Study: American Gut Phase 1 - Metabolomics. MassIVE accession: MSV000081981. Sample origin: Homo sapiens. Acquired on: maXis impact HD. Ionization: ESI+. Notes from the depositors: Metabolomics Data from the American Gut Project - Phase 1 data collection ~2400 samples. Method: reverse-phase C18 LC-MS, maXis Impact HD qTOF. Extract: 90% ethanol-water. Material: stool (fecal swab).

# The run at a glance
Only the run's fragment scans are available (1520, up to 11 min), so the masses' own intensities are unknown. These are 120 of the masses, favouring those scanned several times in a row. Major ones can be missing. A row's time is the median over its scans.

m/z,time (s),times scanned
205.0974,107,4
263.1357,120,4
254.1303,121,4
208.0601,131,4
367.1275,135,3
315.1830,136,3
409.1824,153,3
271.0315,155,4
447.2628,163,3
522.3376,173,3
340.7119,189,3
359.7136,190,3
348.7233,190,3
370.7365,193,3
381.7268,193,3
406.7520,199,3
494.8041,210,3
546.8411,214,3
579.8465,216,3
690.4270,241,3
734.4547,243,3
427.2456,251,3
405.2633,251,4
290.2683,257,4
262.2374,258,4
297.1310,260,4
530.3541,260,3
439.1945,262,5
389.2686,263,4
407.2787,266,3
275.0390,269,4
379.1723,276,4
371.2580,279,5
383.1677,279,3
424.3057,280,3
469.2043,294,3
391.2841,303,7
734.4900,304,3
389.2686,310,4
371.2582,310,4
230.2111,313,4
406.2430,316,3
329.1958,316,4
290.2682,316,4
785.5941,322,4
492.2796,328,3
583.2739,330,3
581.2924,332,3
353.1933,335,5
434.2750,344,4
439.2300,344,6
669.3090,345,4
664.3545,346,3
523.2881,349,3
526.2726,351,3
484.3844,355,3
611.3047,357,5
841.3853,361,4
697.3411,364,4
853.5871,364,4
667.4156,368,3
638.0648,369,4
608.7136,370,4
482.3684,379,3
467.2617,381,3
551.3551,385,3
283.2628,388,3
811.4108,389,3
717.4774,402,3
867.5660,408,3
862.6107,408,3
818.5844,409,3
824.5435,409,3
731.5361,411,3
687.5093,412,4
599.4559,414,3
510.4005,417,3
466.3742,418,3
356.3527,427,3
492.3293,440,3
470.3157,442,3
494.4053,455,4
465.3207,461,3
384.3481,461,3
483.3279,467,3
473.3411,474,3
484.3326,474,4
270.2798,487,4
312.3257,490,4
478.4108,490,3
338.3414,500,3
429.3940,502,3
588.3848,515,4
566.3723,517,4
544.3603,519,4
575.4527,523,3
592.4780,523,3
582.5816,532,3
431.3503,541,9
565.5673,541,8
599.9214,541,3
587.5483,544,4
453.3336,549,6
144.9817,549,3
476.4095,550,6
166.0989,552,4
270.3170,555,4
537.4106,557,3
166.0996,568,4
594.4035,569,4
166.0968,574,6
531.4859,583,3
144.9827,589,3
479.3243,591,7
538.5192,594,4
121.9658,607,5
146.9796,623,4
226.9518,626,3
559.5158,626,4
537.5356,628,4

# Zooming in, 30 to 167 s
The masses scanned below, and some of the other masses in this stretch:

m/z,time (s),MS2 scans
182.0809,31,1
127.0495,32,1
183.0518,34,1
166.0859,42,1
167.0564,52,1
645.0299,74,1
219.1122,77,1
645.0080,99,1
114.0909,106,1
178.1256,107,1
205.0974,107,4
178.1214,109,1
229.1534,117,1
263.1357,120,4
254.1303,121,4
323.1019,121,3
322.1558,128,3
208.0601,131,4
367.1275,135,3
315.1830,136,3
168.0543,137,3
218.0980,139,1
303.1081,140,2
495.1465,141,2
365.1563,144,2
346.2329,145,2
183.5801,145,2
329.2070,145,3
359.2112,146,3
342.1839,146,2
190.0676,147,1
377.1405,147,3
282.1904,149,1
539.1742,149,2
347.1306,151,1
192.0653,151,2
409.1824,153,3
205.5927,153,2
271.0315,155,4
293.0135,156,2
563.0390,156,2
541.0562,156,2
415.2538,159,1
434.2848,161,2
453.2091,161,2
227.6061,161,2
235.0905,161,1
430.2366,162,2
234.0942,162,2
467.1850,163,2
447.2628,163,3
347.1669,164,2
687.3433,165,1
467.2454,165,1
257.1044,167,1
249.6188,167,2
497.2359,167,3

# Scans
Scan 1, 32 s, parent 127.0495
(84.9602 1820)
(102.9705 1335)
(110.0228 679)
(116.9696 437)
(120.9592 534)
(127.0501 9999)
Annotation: Tentative composition C5H7N2O2+. A better scan would help confirm this.

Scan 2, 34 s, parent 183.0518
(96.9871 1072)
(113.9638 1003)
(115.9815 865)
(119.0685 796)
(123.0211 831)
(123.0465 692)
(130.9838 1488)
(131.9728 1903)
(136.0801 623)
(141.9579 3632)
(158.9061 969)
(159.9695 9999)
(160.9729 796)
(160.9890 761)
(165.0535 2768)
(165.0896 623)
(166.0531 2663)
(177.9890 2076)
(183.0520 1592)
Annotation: Tentative composition C6H7N4O3+. A better scan would help confirm this. Much of the strong signal is not assigned to this ion.

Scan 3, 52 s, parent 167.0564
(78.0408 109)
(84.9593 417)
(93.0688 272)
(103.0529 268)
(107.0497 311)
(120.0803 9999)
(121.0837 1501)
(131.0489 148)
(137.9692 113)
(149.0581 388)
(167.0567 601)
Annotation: Tentative composition C6H7N4O2+. A better scan would help confirm this. Much of the strong signal is not assigned to this ion.

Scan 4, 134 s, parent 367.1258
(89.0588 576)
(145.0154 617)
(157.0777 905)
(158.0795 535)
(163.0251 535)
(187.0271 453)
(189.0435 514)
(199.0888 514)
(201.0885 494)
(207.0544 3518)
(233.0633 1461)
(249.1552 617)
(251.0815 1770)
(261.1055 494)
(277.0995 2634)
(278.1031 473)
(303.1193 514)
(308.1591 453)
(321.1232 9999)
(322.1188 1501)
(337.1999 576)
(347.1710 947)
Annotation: Tentative composition C18H18F3N2O3+. A better scan would help confirm this.

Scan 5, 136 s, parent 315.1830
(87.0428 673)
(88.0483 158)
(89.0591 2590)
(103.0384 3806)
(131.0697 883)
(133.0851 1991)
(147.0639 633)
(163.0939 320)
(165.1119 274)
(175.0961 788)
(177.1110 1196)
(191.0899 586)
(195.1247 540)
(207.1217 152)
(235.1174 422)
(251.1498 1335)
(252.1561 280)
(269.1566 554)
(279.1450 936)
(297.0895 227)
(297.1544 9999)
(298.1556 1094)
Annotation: Probably not a sample metabolite as such: magnesium adduct ion, MgC15H31O3S+. Estimated probability 0.50.

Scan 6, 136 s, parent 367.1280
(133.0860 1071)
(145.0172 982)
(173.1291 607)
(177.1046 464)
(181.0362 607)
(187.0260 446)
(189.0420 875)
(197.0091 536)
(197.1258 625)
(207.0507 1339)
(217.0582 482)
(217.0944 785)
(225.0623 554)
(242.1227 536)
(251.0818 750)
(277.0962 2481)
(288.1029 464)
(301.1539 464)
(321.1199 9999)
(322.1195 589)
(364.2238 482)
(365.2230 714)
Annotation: Tentative composition C20H19N2O5+. A better scan would help confirm this.

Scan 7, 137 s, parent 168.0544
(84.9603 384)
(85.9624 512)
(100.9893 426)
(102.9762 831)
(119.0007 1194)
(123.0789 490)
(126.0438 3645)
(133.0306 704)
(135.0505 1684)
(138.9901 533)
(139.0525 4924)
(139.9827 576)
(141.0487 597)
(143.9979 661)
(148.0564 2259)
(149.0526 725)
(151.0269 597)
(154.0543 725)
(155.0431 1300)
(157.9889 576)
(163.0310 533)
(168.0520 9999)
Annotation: Mass differences fit NH3 to 151.0269, C2H2O to 126.0438.

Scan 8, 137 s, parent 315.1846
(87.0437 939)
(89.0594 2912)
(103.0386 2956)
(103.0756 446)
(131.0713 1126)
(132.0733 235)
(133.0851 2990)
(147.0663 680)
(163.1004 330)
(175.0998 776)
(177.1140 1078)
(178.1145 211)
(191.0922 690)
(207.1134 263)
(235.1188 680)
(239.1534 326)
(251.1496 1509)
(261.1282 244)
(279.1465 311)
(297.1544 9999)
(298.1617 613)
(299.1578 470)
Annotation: Probably not a sample metabolite as such: magnesium adduct ion, MgC15H31O3S+. Estimated probability 0.50.

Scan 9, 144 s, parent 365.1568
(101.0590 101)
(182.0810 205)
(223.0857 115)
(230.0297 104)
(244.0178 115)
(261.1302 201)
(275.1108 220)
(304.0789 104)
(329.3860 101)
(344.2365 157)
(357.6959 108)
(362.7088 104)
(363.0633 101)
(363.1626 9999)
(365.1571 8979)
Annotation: Tentative composition C14H30KO8+. This ion alone may not settle the call.

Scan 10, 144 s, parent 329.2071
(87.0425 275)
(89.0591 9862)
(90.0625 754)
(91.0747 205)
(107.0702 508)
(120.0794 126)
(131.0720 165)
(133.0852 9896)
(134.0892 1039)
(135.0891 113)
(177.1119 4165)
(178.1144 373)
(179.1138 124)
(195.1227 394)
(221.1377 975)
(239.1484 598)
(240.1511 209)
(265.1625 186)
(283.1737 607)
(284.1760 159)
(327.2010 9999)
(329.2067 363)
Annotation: Low-mass fragments fit 107.0702 C4H11O3+, 89.0591 C4H9O2+. Often a marker: 89.0591 (polyethylene glycol unit); isomers are possible.

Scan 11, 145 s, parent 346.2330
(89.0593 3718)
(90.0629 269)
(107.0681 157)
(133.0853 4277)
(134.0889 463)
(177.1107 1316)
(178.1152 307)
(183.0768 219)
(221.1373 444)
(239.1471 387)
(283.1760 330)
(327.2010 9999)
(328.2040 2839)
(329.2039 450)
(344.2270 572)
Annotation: Low-mass fragments fit 133.0853 C6H13O3+, 89.0593 C4H9O2+. Often a marker: 133.0853 (polyethylene glycol unit), 89.0593 (polyethylene glycol unit); isomers are possible.

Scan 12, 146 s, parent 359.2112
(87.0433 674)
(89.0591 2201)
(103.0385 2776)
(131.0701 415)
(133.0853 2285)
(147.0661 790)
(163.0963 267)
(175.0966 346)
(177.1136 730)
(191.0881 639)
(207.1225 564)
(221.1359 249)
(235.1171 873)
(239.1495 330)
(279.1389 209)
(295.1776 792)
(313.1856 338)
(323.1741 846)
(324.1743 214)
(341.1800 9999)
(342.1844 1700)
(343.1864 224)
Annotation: Probably not a sample metabolite as such: magnesium adduct ion, MgC17H35O4S+. Estimated probability 0.81.

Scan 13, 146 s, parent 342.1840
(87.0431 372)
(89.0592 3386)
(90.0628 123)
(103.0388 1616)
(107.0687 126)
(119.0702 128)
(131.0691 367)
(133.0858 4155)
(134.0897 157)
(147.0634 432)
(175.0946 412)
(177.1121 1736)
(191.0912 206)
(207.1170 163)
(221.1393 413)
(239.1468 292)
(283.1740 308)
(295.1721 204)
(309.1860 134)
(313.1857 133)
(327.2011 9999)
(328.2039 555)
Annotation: Probably not a sample metabolite as such: magnesium adduct ion, MgC18H28N3S+. Estimated probability 0.64.

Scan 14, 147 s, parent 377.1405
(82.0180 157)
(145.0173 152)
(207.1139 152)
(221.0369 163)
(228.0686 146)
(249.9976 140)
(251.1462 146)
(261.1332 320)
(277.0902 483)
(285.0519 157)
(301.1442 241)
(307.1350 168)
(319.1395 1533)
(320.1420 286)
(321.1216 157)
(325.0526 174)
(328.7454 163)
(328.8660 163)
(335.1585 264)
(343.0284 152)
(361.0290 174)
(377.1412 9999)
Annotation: Tentative composition C14H26NaO10+. A better scan would help confirm this.

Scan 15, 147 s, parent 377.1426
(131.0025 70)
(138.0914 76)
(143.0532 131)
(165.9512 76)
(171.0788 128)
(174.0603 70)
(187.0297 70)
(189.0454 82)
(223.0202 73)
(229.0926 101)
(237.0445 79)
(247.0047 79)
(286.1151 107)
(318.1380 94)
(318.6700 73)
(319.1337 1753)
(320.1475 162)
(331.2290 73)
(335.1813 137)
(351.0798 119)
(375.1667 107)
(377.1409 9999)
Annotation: Tentative composition C14H26NaO10+. A better scan would help confirm this.

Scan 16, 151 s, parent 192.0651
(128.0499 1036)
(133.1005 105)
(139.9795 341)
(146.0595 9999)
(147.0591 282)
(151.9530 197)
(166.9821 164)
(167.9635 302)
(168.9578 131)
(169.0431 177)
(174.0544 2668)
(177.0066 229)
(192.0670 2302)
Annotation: [M+H]+ of C10H9NO3, probably (2-oxo-2,3-dihydro-1H-indol-3-yl)acetic acid, O=C(O)CC1C(O)=Nc2ccccc21. Estimated probability 0.78. Likely class: Indoles and derivatives.
Fragment ions: 192.0670: C10H10NO3+ precursor; 174.0544: C10H8NO2+ loss of H2O; 146.0595: C9H8NO+ loss of CH2O2; 128.0499: C9H6N+ loss of CH2O2 + H2O
Candidates for C10H9NO3 [M+H]+, with the chance of each: (2-oxo-2,3-dihydro-1H-indol-3-yl)acetic acid, O=C(O)CC1C(O)=Nc2ccccc21: 78%; 4-hydroxy-1,2-dihydroquinoline-2-carboxylic acid, O=C(O)C1C=C(O)c2ccccc2N1: 3%; not listed: 19%

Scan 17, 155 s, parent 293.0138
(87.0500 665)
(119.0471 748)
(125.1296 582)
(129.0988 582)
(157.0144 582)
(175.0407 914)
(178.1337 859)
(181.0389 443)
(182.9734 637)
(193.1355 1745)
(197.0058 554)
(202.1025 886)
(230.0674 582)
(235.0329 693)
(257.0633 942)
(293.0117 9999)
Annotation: Tentative composition C9H10N4NaO2S2+. A better scan would help confirm this.

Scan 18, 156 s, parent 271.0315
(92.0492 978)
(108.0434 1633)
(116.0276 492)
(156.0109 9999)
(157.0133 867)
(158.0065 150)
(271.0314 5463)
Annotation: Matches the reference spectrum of sulfamethizole. Formula C9H10N4O2S2, ion [M+H]+, structure c1(N)ccc(S(=O)(=O)Nc2nnc(C)s2)cc1. Class: Benzene and substituted derivatives.
Fragment ions: 271.0314: C9H11N4O2S2+ precursor; 156.0109: C6H6NO2S+; 116.0276: C3H6N3S+; 108.0434: C6H6NO+; 92.0492: C6H6N+

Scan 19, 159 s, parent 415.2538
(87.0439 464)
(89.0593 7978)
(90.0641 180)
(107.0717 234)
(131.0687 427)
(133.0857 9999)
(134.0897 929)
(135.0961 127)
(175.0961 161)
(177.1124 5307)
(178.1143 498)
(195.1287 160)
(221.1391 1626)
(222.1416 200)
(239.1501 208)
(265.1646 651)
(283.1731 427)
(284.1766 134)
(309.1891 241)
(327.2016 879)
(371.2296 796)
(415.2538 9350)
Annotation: Neutral formula C18H38O10 ([M+H]+); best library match Nonaethylene glycol, SMILES C(CO)OCCOCCOCCOCCOCCOCCOCCOCCO. Belongs to Organooxygen compounds.
Fragment ions: 415.2538: C18H39O10+ precursor; 327.2016: C14H31O8+ loss of C4H8O2; 309.1891: C14H29O7+; 265.1646: C12H25O6+; 177.1124: C8H17O4+; 175.0961: C8H15O4+; 133.0857: C6H13O3+; 89.0593: C4H9O2+; 87.0439: C4H7O2+

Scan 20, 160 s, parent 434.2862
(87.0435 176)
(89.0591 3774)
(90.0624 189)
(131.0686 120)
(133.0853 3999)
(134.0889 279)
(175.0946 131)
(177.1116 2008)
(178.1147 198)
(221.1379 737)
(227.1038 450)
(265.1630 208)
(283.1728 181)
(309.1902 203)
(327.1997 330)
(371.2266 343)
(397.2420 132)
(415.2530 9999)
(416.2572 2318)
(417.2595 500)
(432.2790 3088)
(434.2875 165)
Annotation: Tentatively Nonaethylene glycol, OCCOCCOCCOCCOCCOCCOCCOCCOCCO (C18H38O10, [M+NH4]+). What was isolated is the M+2 isotope of that ion. Estimated probability 0.61.

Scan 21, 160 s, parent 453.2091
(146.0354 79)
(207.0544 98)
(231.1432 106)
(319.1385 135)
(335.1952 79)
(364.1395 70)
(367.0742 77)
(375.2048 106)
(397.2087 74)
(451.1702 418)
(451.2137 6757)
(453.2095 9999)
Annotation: Appears at about the same time as scan 19, and together they fit one molecule, C18H38O10, as [M+H]+ there and [M+K]+ here. So this ion is probably C18H38KO10+.

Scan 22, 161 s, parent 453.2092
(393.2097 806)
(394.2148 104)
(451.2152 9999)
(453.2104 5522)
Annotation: Comes out with scan 19, and together they fit one molecule, C18H38O10, as [M+H]+ there and [M+K]+ here. The ion is then C18H38KO10+.

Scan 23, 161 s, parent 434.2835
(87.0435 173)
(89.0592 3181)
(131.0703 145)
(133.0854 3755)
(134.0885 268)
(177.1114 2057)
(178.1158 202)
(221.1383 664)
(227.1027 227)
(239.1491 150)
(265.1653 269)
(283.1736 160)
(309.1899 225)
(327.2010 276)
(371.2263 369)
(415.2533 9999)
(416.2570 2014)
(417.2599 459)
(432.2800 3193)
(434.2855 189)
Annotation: Low-mass fragments fit 133.0854 C6H13O3+, 89.0592 C4H9O2+. Often a marker: 133.0854 (polyethylene glycol unit), 89.0592 (polyethylene glycol unit); isomers are possible.

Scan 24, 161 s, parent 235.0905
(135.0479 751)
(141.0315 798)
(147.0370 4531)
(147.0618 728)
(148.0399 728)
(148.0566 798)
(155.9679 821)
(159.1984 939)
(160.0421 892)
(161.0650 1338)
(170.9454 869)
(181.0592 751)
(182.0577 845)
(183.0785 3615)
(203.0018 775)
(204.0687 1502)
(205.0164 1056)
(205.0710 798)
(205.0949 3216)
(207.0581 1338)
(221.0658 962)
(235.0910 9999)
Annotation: Mass differences fit C2H4 to 207.0581, 3 H2O to 181.0592.

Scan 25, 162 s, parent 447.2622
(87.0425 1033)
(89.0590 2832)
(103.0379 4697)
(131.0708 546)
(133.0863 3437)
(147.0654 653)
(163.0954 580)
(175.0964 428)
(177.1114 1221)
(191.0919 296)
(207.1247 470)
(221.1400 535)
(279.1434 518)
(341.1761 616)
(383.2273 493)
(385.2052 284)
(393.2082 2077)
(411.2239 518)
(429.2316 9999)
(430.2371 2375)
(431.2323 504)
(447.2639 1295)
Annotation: Low-mass fragments fit 133.0863 C6H13O3+, 89.0590 C4H9O2+. Often a marker: 133.0863 (polyethylene glycol unit), 89.0590 (polyethylene glycol unit); isomers are possible.

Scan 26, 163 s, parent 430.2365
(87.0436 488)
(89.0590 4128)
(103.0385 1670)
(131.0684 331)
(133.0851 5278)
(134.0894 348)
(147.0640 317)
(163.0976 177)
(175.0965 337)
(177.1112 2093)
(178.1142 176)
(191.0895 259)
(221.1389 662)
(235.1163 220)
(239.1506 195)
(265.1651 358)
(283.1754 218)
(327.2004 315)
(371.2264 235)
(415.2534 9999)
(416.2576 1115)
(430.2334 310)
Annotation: Low-mass fragments fit 103.0385 C4H7O3+, 89.0590 C4H9O2+. Often a marker: 89.0590 (polyethylene glycol unit); isomers are possible.

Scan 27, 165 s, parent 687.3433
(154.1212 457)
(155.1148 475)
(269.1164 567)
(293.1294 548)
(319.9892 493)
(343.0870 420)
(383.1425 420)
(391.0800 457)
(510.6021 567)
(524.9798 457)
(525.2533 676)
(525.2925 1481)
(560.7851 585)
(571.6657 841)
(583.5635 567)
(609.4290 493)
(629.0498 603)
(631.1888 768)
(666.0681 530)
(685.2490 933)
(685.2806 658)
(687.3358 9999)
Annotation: Tentative composition C28H56NaO17+. A better scan would help confirm this.

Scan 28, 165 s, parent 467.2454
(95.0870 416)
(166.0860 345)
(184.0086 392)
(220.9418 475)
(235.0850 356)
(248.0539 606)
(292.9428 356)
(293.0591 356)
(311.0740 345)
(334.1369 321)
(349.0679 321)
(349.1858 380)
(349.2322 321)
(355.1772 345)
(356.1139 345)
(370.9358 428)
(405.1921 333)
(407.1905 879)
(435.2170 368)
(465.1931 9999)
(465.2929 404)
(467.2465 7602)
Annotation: Tentative composition C19H40NaO11+. This ion alone may not settle the call.

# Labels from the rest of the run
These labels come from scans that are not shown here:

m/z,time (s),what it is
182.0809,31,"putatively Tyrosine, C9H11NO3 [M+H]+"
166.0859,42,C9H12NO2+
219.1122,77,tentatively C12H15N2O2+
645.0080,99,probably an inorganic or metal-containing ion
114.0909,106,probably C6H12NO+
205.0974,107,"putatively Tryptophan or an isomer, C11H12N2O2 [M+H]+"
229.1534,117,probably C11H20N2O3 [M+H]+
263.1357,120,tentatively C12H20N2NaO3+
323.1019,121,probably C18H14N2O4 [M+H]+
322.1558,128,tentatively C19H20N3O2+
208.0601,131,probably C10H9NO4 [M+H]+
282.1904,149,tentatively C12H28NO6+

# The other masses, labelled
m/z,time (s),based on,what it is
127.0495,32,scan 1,tentatively C5H7N2O2+
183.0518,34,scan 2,tentatively C6H7N4O3+ (the spectrum may be mixed)
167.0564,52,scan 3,tentatively C6H7N4O2+ (the spectrum may be mixed)
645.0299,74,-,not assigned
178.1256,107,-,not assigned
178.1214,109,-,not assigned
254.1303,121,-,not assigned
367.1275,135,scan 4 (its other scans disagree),tentatively C18H18F3N2O3+
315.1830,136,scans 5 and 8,probably a magnesium adduct ion
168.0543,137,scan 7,not assigned
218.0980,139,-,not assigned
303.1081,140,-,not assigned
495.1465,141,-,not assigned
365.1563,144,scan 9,"tentatively C14H30KO8+, in a PEG-type series, so probably a contaminant"
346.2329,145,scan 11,not assigned
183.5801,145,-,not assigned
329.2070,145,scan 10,not assigned
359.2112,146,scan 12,probably a magnesium adduct ion
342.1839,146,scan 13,"probably a magnesium adduct ion, in a PEG-type series, so probably a contaminant"
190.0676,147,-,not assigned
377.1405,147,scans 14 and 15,tentatively C14H26NaO10+
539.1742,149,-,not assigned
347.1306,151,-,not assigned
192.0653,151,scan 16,"likely (2-oxo-2,3-dihydro-1H-indol-3-yl)acetic acid, C10H9NO3 [M+H]+"
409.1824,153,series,"probably a PEG-type polymer or detergent, in a series with steps of C2H4O"
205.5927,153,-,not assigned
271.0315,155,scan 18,"putatively sulfamethizole, C9H10N4O2S2 [M+H]+, often an added standard"
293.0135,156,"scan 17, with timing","probably [M+Na]+ of the molecule that gives 271.0315 (putatively sulfamethizole), often an added standard"
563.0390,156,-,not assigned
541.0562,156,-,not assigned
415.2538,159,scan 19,"putatively Nonaethylene glycol, C18H38O10 [M+H]+, usually a lab contaminant"
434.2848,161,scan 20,perhaps an isotope peak of C18H42NO10+
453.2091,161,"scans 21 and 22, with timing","probably [M+K]+ of the molecule that gives 415.2538 (putatively Nonaethylene glycol), usually a lab contaminant"
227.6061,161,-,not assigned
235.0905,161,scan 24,not assigned
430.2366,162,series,"probably a PEG-type polymer or detergent, in a series with steps of C2H4O"
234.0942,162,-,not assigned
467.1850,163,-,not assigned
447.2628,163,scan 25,not assigned
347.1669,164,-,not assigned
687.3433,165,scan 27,tentatively C28H56NaO17+
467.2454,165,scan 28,tentatively C19H40NaO11+
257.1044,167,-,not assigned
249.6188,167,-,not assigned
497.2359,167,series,"probably a PEG-type polymer or detergent, in a series with steps of C2H4O"

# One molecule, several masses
- At 155 s, 2 masses probably come from one molecule, putatively sulfamethizole (C9H10N4O2S2), often an added standard: 271.0315 [M+H]+ and 293.0135 [M+Na]+.
- At 159 s, 2 masses probably come from one molecule, putatively Nonaethylene glycol (C18H38O10), usually a lab contaminant: 415.2538 [M+H]+ and 453.2091 [M+K]+.